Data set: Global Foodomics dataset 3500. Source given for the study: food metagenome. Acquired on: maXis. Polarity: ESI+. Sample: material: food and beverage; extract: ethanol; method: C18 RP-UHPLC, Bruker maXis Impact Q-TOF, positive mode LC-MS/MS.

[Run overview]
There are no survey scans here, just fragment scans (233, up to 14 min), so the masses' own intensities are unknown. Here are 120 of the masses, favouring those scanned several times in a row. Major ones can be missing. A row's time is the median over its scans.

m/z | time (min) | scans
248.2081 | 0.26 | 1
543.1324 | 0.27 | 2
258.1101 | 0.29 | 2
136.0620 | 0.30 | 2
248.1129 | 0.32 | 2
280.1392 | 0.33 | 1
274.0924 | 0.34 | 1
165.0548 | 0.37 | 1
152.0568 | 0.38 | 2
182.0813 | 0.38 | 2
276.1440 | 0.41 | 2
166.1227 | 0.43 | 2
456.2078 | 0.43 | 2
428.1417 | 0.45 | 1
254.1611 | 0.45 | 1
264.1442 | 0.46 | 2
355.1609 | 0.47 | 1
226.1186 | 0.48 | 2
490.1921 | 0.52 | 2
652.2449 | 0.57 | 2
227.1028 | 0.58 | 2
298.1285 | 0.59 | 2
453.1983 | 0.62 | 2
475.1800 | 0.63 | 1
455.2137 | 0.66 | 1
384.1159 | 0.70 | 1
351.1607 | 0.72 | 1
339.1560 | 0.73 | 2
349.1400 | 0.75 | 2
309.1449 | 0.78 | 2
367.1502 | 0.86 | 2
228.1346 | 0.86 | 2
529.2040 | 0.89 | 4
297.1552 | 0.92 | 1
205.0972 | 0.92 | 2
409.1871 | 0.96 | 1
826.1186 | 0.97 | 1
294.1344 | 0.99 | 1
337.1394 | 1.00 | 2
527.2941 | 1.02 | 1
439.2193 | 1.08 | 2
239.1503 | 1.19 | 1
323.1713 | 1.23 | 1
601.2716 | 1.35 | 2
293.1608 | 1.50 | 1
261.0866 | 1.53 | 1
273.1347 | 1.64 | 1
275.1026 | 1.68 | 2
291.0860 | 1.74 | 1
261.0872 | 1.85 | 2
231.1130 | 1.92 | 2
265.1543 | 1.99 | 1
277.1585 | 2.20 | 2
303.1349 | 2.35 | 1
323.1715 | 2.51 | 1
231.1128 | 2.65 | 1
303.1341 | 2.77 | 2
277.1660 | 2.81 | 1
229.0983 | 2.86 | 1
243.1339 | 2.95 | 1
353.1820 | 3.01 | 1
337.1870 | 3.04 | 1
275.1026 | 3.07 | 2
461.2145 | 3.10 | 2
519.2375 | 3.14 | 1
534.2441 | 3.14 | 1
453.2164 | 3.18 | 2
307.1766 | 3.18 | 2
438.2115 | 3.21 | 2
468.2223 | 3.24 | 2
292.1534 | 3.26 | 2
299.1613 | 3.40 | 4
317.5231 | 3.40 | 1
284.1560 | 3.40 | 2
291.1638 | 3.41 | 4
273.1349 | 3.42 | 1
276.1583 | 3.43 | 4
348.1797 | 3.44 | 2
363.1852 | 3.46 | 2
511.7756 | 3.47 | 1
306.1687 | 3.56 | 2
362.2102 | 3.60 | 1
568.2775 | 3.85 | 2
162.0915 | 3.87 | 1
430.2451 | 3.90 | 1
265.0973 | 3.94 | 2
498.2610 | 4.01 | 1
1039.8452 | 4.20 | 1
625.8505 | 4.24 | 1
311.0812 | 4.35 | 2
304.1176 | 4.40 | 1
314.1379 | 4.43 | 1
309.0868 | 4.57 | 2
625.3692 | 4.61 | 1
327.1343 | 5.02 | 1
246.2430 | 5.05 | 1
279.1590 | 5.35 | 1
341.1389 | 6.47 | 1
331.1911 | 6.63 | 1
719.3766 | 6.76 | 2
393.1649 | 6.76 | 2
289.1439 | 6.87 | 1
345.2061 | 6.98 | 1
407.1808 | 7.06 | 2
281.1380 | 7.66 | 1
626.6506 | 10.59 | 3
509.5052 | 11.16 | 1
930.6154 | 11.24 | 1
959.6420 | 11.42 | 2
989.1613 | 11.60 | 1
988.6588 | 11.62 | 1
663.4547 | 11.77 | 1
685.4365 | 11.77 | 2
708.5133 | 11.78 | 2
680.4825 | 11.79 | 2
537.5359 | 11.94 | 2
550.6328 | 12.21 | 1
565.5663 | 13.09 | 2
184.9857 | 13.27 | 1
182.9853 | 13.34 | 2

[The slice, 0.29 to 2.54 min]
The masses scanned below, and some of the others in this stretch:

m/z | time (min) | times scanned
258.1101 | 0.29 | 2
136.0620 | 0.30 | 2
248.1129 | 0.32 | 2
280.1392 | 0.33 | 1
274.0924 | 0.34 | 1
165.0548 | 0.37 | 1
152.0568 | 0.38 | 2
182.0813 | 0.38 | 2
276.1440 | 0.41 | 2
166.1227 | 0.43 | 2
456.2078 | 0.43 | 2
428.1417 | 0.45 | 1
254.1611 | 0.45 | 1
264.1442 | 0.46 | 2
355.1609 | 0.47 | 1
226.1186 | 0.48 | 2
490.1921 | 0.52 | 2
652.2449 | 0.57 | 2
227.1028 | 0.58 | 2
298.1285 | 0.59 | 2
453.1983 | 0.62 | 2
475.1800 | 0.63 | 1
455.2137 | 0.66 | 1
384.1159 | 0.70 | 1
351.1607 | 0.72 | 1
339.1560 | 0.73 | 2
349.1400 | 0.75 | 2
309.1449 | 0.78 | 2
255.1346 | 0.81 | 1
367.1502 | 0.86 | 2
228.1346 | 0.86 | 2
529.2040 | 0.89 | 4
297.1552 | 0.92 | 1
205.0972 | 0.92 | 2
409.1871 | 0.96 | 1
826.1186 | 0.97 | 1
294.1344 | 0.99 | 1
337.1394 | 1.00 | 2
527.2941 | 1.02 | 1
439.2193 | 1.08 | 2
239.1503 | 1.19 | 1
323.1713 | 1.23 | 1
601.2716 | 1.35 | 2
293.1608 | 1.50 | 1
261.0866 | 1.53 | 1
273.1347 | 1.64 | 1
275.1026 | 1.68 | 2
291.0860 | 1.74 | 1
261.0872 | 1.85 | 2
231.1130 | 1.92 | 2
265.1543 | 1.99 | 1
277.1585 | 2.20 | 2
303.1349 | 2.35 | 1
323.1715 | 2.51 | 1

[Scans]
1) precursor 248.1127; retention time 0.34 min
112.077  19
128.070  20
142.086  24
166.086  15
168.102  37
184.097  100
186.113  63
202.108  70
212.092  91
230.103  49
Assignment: Ion C10H18NO6+, likely [M+H]+ of C10H17NO6; structure open. Confidence 0.96.
Peak formulas, by exact mass:
- 230.103: C10H16NO5+ (loss of H2O)
- 212.092: C10H14NO4+ (loss of 2 H2O)
- 202.108: C9H16NO4+ (loss of CH2O2)
- 186.113: C9H16NO3+ (loss of CH2O3)
- 184.097: C9H14NO3+ (loss of CH2O2 + H2O)
- 168.102: C9H14NO2+ (loss of CH4O4)
- 166.086: C9H12NO2+
- 128.070: C6H10NO2+ (loss of C4H8O4)
- 112.077: C6H10NO+ (loss of C4H8O5)

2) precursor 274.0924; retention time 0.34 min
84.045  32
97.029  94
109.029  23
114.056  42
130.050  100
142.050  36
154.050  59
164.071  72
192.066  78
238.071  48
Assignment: Ion C11H16NO7+, likely [M+H]+ of C11H15NO7; structure open. Confidence 0.74. Class: Carboxylic acids and derivatives.
Chance of each structure for C11H17NO8 [M+H-H2O]+:
- 8% O=C(O)C1CCC(=O)N1CC1(O)OCC(O)C(O)C1O
- 7% N-Fructosyl pyroglutamate, O=C(O)C1CCC(=O)N1CC1(O)OC(CO)C(O)C1O
- 85% not listed
Peak formulas, by exact mass:
- 192.066: C10H10NO3+
- 164.071: C9H10NO2+ (loss of C2H6O5)
- 154.050: C7H8NO3+ (loss of C4H8O4)
- 142.050: C6H8NO3+ (loss of C5H8O4)
- 130.050: C5H8NO3+ (loss of C6H8O4)
- 114.056: C5H8NO2+ (loss of C6H8O5)
- 109.029: C6H5O2+ (loss of C5H11NO5)
- 97.029: C5H5O2+ (loss of C6H11NO5)
- 84.045: C4H6NO+ (loss of C7H10O6)

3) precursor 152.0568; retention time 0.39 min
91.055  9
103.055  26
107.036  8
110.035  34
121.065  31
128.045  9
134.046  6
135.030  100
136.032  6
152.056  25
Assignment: The ion is C5H6N5O+. Confidence 1.00. Class: Imidazopyrimidines.
Peak formulas, by exact mass:
- 152.056: C5H6N5O+ precursor
- 135.030: C5H3N4O+ (loss of NH3)
- 134.046: C5H4N5+ (loss of H2O)
- 110.035: C4H4N3O+ (loss of CH2N2)
- 107.036: C4H3N4+ (loss of CH3NO)

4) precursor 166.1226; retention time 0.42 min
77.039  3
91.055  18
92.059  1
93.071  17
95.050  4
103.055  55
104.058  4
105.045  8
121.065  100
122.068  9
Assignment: The ion is C10H16NO+. Confidence 1.00.
Peak formulas, by exact mass:
- 121.065: C8H9O+ (loss of C2H7N)
- 103.055: C8H7+
- 95.050: C6H7O+ (loss of C4H9N)
- 93.071: C7H9+ (loss of C3H7NO)
- 91.055: C7H7+ (loss of C3H9NO)

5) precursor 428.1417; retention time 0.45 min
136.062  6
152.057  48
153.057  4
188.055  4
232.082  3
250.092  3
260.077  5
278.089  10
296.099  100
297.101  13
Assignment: Ion C16H22N5O9+, likely [M+H]+ of C16H21N5O9; structure open. Confidence 0.90. Class: Purine nucleosides.
Chance of each structure for C16H21N5O9 [M+H]+:
- 18% O=C1OC(CO)C(O)CC1Nc1nc2c(ncn2C2OC(CO)C(O)C2O)c(=O)[nH]1
- 82% not listed
Peak formulas, by exact mass:
- 296.099: C11H14N5O5+ (loss of C5H8O4)
- 278.089: C11H12N5O4+ (loss of C5H10O5)
- 136.062: C5H6N5+

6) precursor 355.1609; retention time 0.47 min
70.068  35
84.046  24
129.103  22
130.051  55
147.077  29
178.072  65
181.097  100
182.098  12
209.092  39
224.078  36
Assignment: Ion C15H23N4O6+, likely [M+H]+ of C15H22N4O6; structure open. Confidence 0.91.
Chance of each structure:
- 19% NC(=O)CCC(NC(=O)C1CCCN1C(=O)C1CCC(=O)N1)C(=O)O as [M+H]+ (in silico)
- 9% Glu-Pro-Gln, NC(=O)CCC(NC(=O)C1CCCN1C(=O)C(N)CCC(=O)O)C(=O)O as [M+H-H2O]+
- 72% not listed
Peak formulas, by exact mass:
- 209.092: C10H13N2O3+ (loss of C5H10N2O3)
- 181.097: C9H13N2O2+ (loss of C6H10N2O4)
- 178.072: C6H12NO5+ (loss of C9H11N3O)
- 147.077: C5H11N2O3+
- 130.051: C5H8NO3+
- 129.103: C6H13N2O+

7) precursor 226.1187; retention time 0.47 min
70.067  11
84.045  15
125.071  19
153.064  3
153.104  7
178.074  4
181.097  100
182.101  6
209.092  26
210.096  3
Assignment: Ion C10H16N3O3+, likely [M+H]+ of C10H15N3O3; structure open. Confidence 0.80. Class: Carboxylic acids and derivatives.
Chance of each structure:
- 17% NC(=O)CCC1NC(=O)C2CCCN2C1=O as [M+H]+ (in silico)
- 6% NC(=O)C1CCC(=O)N2CCCC2C(=O)N1 as [M+H]+
- 3% 1,7-diazatricyclo[7.3.0.03,7]dodecane-2,6,8-trione, O=C1C2CCC(=O)N2C(=O)C2CCCN12 as [M+NH4]+
- 74% not listed
Peak formulas, by exact mass:
- 209.092: C10H13N2O3+ (loss of NH3)
- 181.097: C9H13N2O2+ (loss of CH3NO)
- 125.071: C6H9N2O+ (loss of C4H7NO2)
- 84.045: C4H6NO+ (loss of C6H10N2O2)

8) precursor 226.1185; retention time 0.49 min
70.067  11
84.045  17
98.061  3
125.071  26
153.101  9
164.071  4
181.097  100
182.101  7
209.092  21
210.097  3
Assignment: Ion C10H16N3O3+, likely [M+H]+ of C10H15N3O3; structure open. Confidence 0.81. Class: Carboxylic acids and derivatives.
Chance of each structure:
- 17% NC(=O)CCC1NC(=O)C2CCCN2C1=O as [M+H]+ (in silico)
- 6% NC(=O)C1CCC(=O)N2CCCC2C(=O)N1 as [M+H]+
- 3% 1,7-diazatricyclo[7.3.0.03,7]dodecane-2,6,8-trione, O=C1C2CCC(=O)N2C(=O)C2CCCN12 as [M+NH4]+
- 74% not listed
Peak formulas, by exact mass:
- 209.092: C10H13N2O3+ (loss of NH3)
- 181.097: C9H13N2O2+ (loss of CH3NO)
- 125.071: C6H9N2O+ (loss of C4H7NO2)
- 84.045: C4H6NO+ (loss of C6H10N2O2)

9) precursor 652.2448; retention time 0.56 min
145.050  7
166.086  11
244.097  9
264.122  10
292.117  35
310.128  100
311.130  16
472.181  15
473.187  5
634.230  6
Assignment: Ion C27H42NO17+, likely [M+H]+ of C27H41NO17; structure open. Confidence 1.00.
Peak formulas, by exact mass:
- 473.187: C18H33O14+ (loss of C9H9NO3)
- 472.181: C21H30NO11+ (loss of C6H12O6)
- 310.128: C15H20NO6+
- 244.097: C14H14NO3+
- 166.086: C9H12NO2+
- 145.050: C6H9O4+

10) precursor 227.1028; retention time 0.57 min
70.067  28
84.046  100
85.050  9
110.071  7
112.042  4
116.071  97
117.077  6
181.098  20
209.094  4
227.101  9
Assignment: The ion is C10H15N2O4+. A better scan would help confirm this.

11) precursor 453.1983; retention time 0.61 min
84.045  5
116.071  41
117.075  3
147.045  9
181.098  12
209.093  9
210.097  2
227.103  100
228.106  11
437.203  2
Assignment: The ion is C20H29N4O8+. Confidence 0.93.
Peak formulas, by exact mass:
- 227.103: C10H15N2O4+
- 209.093: C10H13N2O3+
- 181.098: C9H13N2O2+
- 147.045: C9H7O2+
- 116.071: C5H10NO2+
- 84.045: C4H6NO+

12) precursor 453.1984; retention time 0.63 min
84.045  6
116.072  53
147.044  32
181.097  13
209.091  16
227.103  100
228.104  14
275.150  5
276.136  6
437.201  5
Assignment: Best ion formula, uncertain: C20H29N4O8+. Confidence 0.81.
Peak formulas, by exact mass:
- 275.150: C13H23O6+ (loss of C7H6N4O2)
- 227.103: C10H15N2O4+
- 181.097: C9H13N2O2+
- 147.044: C9H7O2+
- 116.072: C5H10NO2+
- 84.045: C4H6NO+

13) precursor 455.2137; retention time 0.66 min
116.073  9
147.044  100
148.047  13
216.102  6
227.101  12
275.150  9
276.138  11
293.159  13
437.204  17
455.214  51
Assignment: Ion C20H31N4O8+, likely [M+H]+ of C20H30N4O8; structure open. Confidence 0.93.
Peak formulas, by exact mass:
- 455.214: C20H31N4O8+ precursor
- 437.204: C20H29N4O7+ (loss of H2O)
- 293.159: C13H25O7+ (loss of C7H6N4O)
- 276.138: C17H16N4+•
- 216.102: C13H14NO2+
- 147.044: C9H7O2+

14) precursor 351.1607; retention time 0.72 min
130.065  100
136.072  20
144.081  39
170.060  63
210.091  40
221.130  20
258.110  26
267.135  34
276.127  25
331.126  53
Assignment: Low-mass fragments fit 144.081 C10H10N+.

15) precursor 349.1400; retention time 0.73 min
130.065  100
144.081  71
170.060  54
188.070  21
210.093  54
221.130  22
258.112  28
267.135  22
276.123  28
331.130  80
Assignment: Ion C17H21N2O6+, likely [M+H]+ of C17H20N2O6; structure open. Confidence 0.75.
Peak formulas, by exact mass:
- 331.130: C17H19N2O5+ (loss of H2O)
- 276.123: C15H18NO4+ (loss of C2H3NO2)
- 267.135: C13H19N2O4+ (loss of C4H2O2)
- 258.112: C15H16NO3+ (loss of C2H5NO3)
- 221.130: C12H17N2O2+ (loss of C5H4O4)
- 188.070: C11H10NO2+ (loss of C6H11NO4)
- 170.060: C11H8NO+ (loss of C6H13NO5)
- 144.081: C10H10N+
- 130.065: C9H8N+

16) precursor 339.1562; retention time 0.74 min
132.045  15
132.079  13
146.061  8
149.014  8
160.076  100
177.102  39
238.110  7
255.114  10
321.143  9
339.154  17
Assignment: Ion C16H23N2O6+, likely [M+H]+ of C16H22N2O6; structure open. Confidence 0.92.
Chance of each structure for C16H22N2O6 [M+H]+:
- 12% Desoxyfructo-serotonin, O=C(CNCCc1c[nH]c2ccc(O)cc12)C(O)C(O)C(O)CO
- 5% O=C(NCCc1c[nH]c2ccc(O)cc12)C(O)CC(O)C(O)CO (in silico)
- 3% Oc1ccc2[nH]cc(CCNCC3(O)OCC(O)C(O)C3O)c2c1
- 80% not listed
Peak formulas, by exact mass:
- 339.154: C16H23N2O6+ precursor
- 255.114: C15H15N2O2+
- 177.102: C10H13N2O+ (loss of C6H10O5)
- 160.076: C10H10NO+ (loss of C6H13NO5)
- 146.061: C9H8NO+ (loss of C7H15NO5)
- 132.045: C8H6NO+

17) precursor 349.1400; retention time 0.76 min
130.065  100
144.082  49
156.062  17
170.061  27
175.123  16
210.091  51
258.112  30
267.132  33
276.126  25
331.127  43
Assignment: Ion C17H21N2O6+, likely [M+H]+ of C17H20N2O6; structure open. Confidence 0.75.
Peak formulas, by exact mass:
- 210.091: C14H12NO+ (loss of C3H9NO5)
- 175.123: C11H15N2+ (loss of C6H6O6)
- 170.061: C11H8NO+ (loss of C6H13NO5)
- 144.082: C10H10N+
- 130.065: C9H8N+

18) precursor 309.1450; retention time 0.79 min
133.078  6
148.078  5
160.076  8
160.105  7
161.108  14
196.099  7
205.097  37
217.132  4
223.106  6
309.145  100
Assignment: [M+H]+ of C15H20N2O5; best candidate, uncertain: Caffeoyl lysine, NC(CCCCNC(=O)C=Cc1ccc(O)c(O)c1)C(=O)O. A better scan would help confirm this. Confidence 0.51.
Chance of each structure for C15H20N2O5 [M+H]+:
- 51% Caffeoyl lysine, NC(CCCCNC(=O)C=Cc1ccc(O)c(O)c1)C(=O)O
- 7% NCCCCC(NC(=O)C=Cc1ccc(O)c(O)c1)C(=O)O (in silico)
- 42% not listed
Peak formulas, by exact mass:
- 309.145: C15H21N2O5+ precursor
- 205.097: C11H13N2O2+ (loss of C4H8O3)
- 161.108: C10H13N2+ (loss of C5H8O5)
- 160.076: C10H10NO+ (loss of C5H11NO4)

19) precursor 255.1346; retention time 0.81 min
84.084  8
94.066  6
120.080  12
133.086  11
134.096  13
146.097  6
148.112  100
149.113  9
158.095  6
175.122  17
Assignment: The ion is C12H19N2O4+. This ion alone may not settle the call. Confidence 0.97.
Peak formulas, by exact mass:
- 148.112: C10H14N+ (loss of C2H5NO4)
- 146.097: C10H12N+ (loss of C2H7NO4)
- 134.096: C9H12N+ (loss of C3H7NO4)
- 133.086: C6H13O3+ (loss of C6H6N2O)
- 120.080: C8H10N+ (loss of C4H9NO4)
- 94.066: C6H8N+ (loss of C6H11NO4)

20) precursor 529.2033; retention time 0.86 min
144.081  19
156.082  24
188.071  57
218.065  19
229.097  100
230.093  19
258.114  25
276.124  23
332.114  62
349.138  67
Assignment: Ion C23H33N2O12+, likely [M+H]+ of C23H32N2O12; structure open. Confidence 0.98.
Peak formulas, by exact mass:
- 349.138: C14H23NO9+•
- 332.114: C17H18NO6+ (loss of C6H15NO6)
- 276.124: C15H18NO4+
- 258.114: C15H16NO3+
- 229.097: C13H13N2O2+
- 188.071: C11H10NO2+
- 144.081: C10H10N+

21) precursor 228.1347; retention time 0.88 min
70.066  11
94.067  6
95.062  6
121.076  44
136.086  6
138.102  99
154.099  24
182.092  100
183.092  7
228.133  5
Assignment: Ion C10H18N3O3+, likely [M+H]+ of C10H17N3O3; structure open. Confidence 0.78. Class: Carboxylic acids and derivatives. A better scan would help confirm this.
Chance of each structure for C10H17N3O3 [M+H]+:
- 31% Cordycedipeptide A, CCC(C)C1NC(=O)C(CC(N)=O)NC1=O
- 17% CC(C)CC1NC(=O)C(CC(N)=O)NC1=O
- 52% not listed
Peak formulas, by exact mass:
- 228.133: C10H18N3O3+ precursor
- 154.099: C7H12N3O+ (loss of C3H6O2)
- 138.102: C7H12N3+ (loss of C3H6O3)
- 136.086: C7H10N3+ (loss of C3H8O3)
- 121.076: C7H9N2+ (loss of C3H9NO3)
- 70.066: C4H8N+ (loss of C6H10N2O3)

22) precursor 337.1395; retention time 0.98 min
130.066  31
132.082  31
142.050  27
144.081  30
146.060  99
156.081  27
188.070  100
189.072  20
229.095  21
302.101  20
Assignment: Ion C16H21N2O6+, likely [M+H]+ of C16H20N2O6; structure open. Confidence 0.98.
Chance of each structure for C16H20N2O6 [M+H]+:
- 11% NC(Cc1cn(C2OCC(O)C(O)C2O)c2ccccc12)C(=O)O
- 9% NC(Cc1cn(C2OC(CO)C(O)C2O)c2ccccc12)C(=O)O (in silico)
- 8% O=C(O)C1Cc2c([nH]c3ccccc23)C(C(O)C(O)C(O)CO)N1
- 7% NC(Cc1c(C2OCC(O)C(O)C2O)[nH]c2ccccc12)C(=O)O
- 65% not listed
Peak formulas, by exact mass:
- 229.095: C10H15NO5+•
- 156.081: C11H10N+ (loss of C5H11NO6)
- 146.060: C9H8NO+ (loss of C7H13NO5)
- 144.081: C10H10N+ (loss of C6H11NO6)
- 142.050: C6H8NO3+ (loss of C10H13NO3)
- 132.082: C9H10N+
- 130.066: C9H8N+

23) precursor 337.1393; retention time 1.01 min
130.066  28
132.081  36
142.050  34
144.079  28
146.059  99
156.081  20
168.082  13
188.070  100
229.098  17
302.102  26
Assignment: Ion C16H21N2O6+, likely [M+H]+ of C16H20N2O6; structure open. Confidence 0.98.
Chance of each structure for C16H20N2O6 [M+H]+:
- 11% NC(Cc1cn(C2OCC(O)C(O)C2O)c2ccccc12)C(=O)O
- 9% NC(Cc1cn(C2OC(CO)C(O)C2O)c2ccccc12)C(=O)O (in silico)
- 8% O=C(O)C1Cc2c([nH]c3ccccc23)C(C(O)C(O)C(O)CO)N1
- 7% NC(Cc1c(C2OCC(O)C(O)C2O)[nH]c2ccccc12)C(=O)O
- 65% not listed
Peak formulas, by exact mass:
- 302.102: C16H16NO5+ (loss of H2O + NH3)
- 229.098: C13H13N2O2+ (loss of C3H8O4)
- 188.070: C11H10NO2+ (loss of C5H11NO4)
- 168.082: C12H10N+ (loss of C4H11NO6)
- 156.081: C11H10N+ (loss of C5H11NO6)
- 142.050: C6H8NO3+ (loss of C10H13NO3)
- 132.081: C9H10N+
- 130.066: C9H8N+

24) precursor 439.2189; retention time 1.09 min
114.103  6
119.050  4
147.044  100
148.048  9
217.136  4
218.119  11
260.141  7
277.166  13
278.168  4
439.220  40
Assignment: Ion C20H31N4O7+, likely [M+H]+ of C20H30N4O7; structure open. Confidence 0.96.
Chance of each structure for C20H30N4O7 [M+H]+:
- 15% N=C(NCCCCNC(=O)C=Cc1ccc(O)cc1)NC1OC(CO)C(O)C(O)C1O (in silico)
- 85% not listed
Peak formulas, by exact mass:
- 439.220: C20H31N4O7+ precursor
- 277.166: C14H21N4O2+ (loss of C6H10O5)
- 218.119: C13H16NO2+
- 147.044: C9H7O2+
- 114.103: C5H12N3+

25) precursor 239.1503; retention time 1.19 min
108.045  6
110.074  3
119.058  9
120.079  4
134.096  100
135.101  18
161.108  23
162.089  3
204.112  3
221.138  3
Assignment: The ion is C11H19N4O2+. Confidence 0.93.
Peak formulas, by exact mass:
- 161.108: C10H13N2+ (loss of CH6N2O2)
- 134.096: C9H12N+ (loss of C2H7N3O2)
- 108.045: C6H6NO+ (loss of C5H13N3O)

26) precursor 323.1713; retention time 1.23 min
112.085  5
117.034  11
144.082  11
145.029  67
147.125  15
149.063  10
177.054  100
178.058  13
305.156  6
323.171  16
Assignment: Ion C15H23N4O4+, likely [M+H]+ of C15H22N4O4; structure open. Confidence 0.97. Class: Cinnamic acids and derivatives.
Chance of each structure for C15H22N4O4 [M+H]+:
- 11% COc1cc(C=CC(=O)NCCC(O)CNC(=N)N)ccc1O (in silico)
- 3% COc1cc(C=CC(=O)NCC(O)CCNC(=N)N)ccc1O (in silico)
- 86% not listed
Peak formulas, by exact mass:
- 323.171: C15H23N4O4+ precursor
- 177.054: C10H9O3+ (loss of C5H14N4O)
- 147.125: C5H15N4O+ (loss of C10H8O3)
- 145.029: C9H5O2+ (loss of C6H18N4O2)
- 144.082: C10H10N+ (loss of C5H13N3O4)
- 117.034: C8H5O+

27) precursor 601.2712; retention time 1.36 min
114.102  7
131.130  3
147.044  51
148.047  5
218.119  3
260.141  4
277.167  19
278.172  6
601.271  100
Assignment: The ion is C26H41N4O12+. Confidence 0.94.
Peak formulas, by exact mass:
- 601.271: C26H41N4O12+ precursor
- 277.167: C14H21N4O2+
- 260.141: C14H18N3O2+
- 218.119: C13H16NO2+
- 147.044: C9H7O2+
- 131.130: C5H15N4+
- 114.102: C5H12N3+

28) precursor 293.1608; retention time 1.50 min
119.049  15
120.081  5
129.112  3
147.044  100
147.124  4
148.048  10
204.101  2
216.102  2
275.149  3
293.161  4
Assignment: Ion C14H21N4O3+, likely [M+H]+ of C14H20N4O3; structure open. Confidence 0.96.
Chance of each structure for C14H20N4O3 [M+H]+:
- 27% N=C(N)NCC(O)CCNC(=O)C=Cc1ccc(O)cc1
- 4% NC(N)=NCCC(O)CNC(=O)C=Cc1ccc(O)cc1
- 69% not listed
Peak formulas, by exact mass:
- 293.161: C14H21N4O3+ precursor
- 147.044: C9H7O2+ (loss of C5H14N4O)
- 120.081: C8H10N+ (loss of C6H11N3O3)
- 119.049: C8H7O+ (loss of C6H14N4O2)

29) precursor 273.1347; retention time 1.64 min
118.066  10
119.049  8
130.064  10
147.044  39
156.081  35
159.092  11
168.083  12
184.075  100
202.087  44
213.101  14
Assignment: Level 4: C14H16N4O2 | [M+H]+.
Peak formulas, by exact mass:
- 202.087: C12H12NO2+ (loss of C2H5N3)
- 184.075: C10H8N4+•
- 159.092: C10H11N2+ (loss of C4H6N2O2)
- 156.081: C11H10N+ (loss of C3H7N3O2)
- 147.044: C9H7O2+ (loss of C5H10N4)
- 119.049: C8H7O+ (loss of C6H10N4O)
- 118.066: C8H8N+ (loss of C6H9N3O2)

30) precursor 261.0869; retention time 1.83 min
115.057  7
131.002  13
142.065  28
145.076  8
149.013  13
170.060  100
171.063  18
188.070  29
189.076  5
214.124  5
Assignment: Low-mass fragments fit 145.076 C9H9N2+, 142.065 C10H8N+.

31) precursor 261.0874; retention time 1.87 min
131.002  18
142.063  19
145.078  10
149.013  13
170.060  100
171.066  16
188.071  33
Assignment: [M+H]+ of C13H12N2O4; best candidate, uncertain: O=C(O)C1Cc2c([nH]c3ccccc23)C(C(=O)O)N1. Confidence 0.58.
Chance of each structure for C13H12N2O4 [M+H]+:
- 58% O=C(O)C1Cc2c([nH]c3ccccc23)C(C(=O)O)N1
- 42% not listed
Peak formulas, by exact mass:
- 188.071: C11H10NO2+ (loss of C2H3NO2)
- 170.060: C11H8NO+ (loss of C2H5NO3)

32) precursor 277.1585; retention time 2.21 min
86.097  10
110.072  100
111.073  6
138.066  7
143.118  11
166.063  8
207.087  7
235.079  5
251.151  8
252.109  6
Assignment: Low-mass fragments fit 86.097 C5H12N+.

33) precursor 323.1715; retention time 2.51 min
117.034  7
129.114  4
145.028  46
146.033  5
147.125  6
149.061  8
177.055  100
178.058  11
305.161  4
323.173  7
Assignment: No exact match. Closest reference: Feruloyl agmatine, COc1cc(C=CC(=O)NCCCCN=C(N)N)ccc1O ([M+H]+ 307.1765), shifted by +15.9949 (+O). (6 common, 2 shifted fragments) So [M+H]+ of C15H22N4O4. Most simply an extra oxygen (hydroxylated or oxidized form), position undetermined. The scaffold is a hypothesis.
Peak formulas, by exact mass:
- 323.173: C15H23N4O4+ precursor
- 177.055: C10H9O3+ (loss of C5H14N4O)
- 149.061: C9H9O2+ (loss of C6H14N4O2)
- 147.125: C5H15N4O+ (loss of C10H8O3)
- 145.028: C9H5O2+ (loss of C6H18N4O2)
- 117.034: C8H5O+

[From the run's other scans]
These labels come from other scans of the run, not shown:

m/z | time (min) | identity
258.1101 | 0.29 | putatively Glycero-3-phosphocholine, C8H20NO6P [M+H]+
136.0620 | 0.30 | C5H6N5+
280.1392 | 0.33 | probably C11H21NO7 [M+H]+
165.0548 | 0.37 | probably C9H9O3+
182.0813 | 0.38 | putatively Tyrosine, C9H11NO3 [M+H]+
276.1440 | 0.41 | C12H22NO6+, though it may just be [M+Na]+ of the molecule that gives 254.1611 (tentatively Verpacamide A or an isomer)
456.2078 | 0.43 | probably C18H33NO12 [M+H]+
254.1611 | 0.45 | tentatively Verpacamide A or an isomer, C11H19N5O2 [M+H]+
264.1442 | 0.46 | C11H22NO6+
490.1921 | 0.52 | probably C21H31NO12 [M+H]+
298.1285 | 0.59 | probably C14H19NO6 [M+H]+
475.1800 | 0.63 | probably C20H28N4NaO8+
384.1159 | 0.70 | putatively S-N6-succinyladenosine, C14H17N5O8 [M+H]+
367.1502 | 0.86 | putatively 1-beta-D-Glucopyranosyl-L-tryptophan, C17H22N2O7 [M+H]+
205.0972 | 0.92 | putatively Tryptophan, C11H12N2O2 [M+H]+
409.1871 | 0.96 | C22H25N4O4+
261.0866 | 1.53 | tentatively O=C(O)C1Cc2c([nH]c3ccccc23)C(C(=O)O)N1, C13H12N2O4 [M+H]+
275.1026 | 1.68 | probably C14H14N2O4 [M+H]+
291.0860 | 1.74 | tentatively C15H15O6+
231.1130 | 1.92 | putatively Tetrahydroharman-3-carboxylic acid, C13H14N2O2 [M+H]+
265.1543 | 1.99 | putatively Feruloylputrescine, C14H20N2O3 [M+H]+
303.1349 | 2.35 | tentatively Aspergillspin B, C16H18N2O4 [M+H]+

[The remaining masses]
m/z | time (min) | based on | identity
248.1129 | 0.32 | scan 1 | probably C10H17NO6 [M+H]+
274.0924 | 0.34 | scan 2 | probably C11H15NO7 [M+H]+
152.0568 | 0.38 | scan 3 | C5H6N5O+
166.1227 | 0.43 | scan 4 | C10H16NO+
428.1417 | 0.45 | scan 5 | probably C16H21N5O9 [M+H]+
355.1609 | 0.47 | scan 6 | probably C15H22N4O6 [M+H]+
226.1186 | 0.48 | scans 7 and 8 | probably C10H15N3O3 [M+H]+
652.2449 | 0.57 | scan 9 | probably C27H41NO17 [M+H]+
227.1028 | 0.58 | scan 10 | probably C10H15N2O4+
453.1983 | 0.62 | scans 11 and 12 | C20H29N4O8+
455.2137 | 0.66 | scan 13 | probably C20H30N4O8 [M+H]+
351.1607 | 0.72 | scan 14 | unlabelled
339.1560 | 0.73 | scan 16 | probably C16H22N2O6 [M+H]+
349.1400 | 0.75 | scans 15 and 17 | probably C17H20N2O6 [M+H]+
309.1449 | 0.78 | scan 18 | tentatively Caffeoyl lysine, C15H20N2O5 [M+H]+
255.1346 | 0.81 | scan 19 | probably C12H19N2O4+
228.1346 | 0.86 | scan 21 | probably C10H17N3O3 [M+H]+
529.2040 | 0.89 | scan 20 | probably C23H32N2O12 [M+H]+
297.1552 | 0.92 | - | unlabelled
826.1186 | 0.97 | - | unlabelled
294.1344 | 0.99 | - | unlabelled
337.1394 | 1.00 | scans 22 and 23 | probably C16H20N2O6 [M+H]+
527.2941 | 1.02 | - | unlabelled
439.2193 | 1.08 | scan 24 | probably C20H30N4O7 [M+H]+
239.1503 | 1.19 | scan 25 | C11H19N4O2+
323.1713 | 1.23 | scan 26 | probably C15H22N4O4 [M+H]+
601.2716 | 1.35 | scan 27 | C26H41N4O12+
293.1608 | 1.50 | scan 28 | probably C14H20N4O3 [M+H]+
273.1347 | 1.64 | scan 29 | probably C14H16N4O2 [M+H]+
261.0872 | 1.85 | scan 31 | tentatively O=C(O)C1Cc2c([nH]c3ccccc23)C(C(=O)O)N1, C13H12N2O4 [M+H]+
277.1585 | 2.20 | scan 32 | unlabelled
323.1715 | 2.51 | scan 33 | probably C15H22N4O4 [M+H]+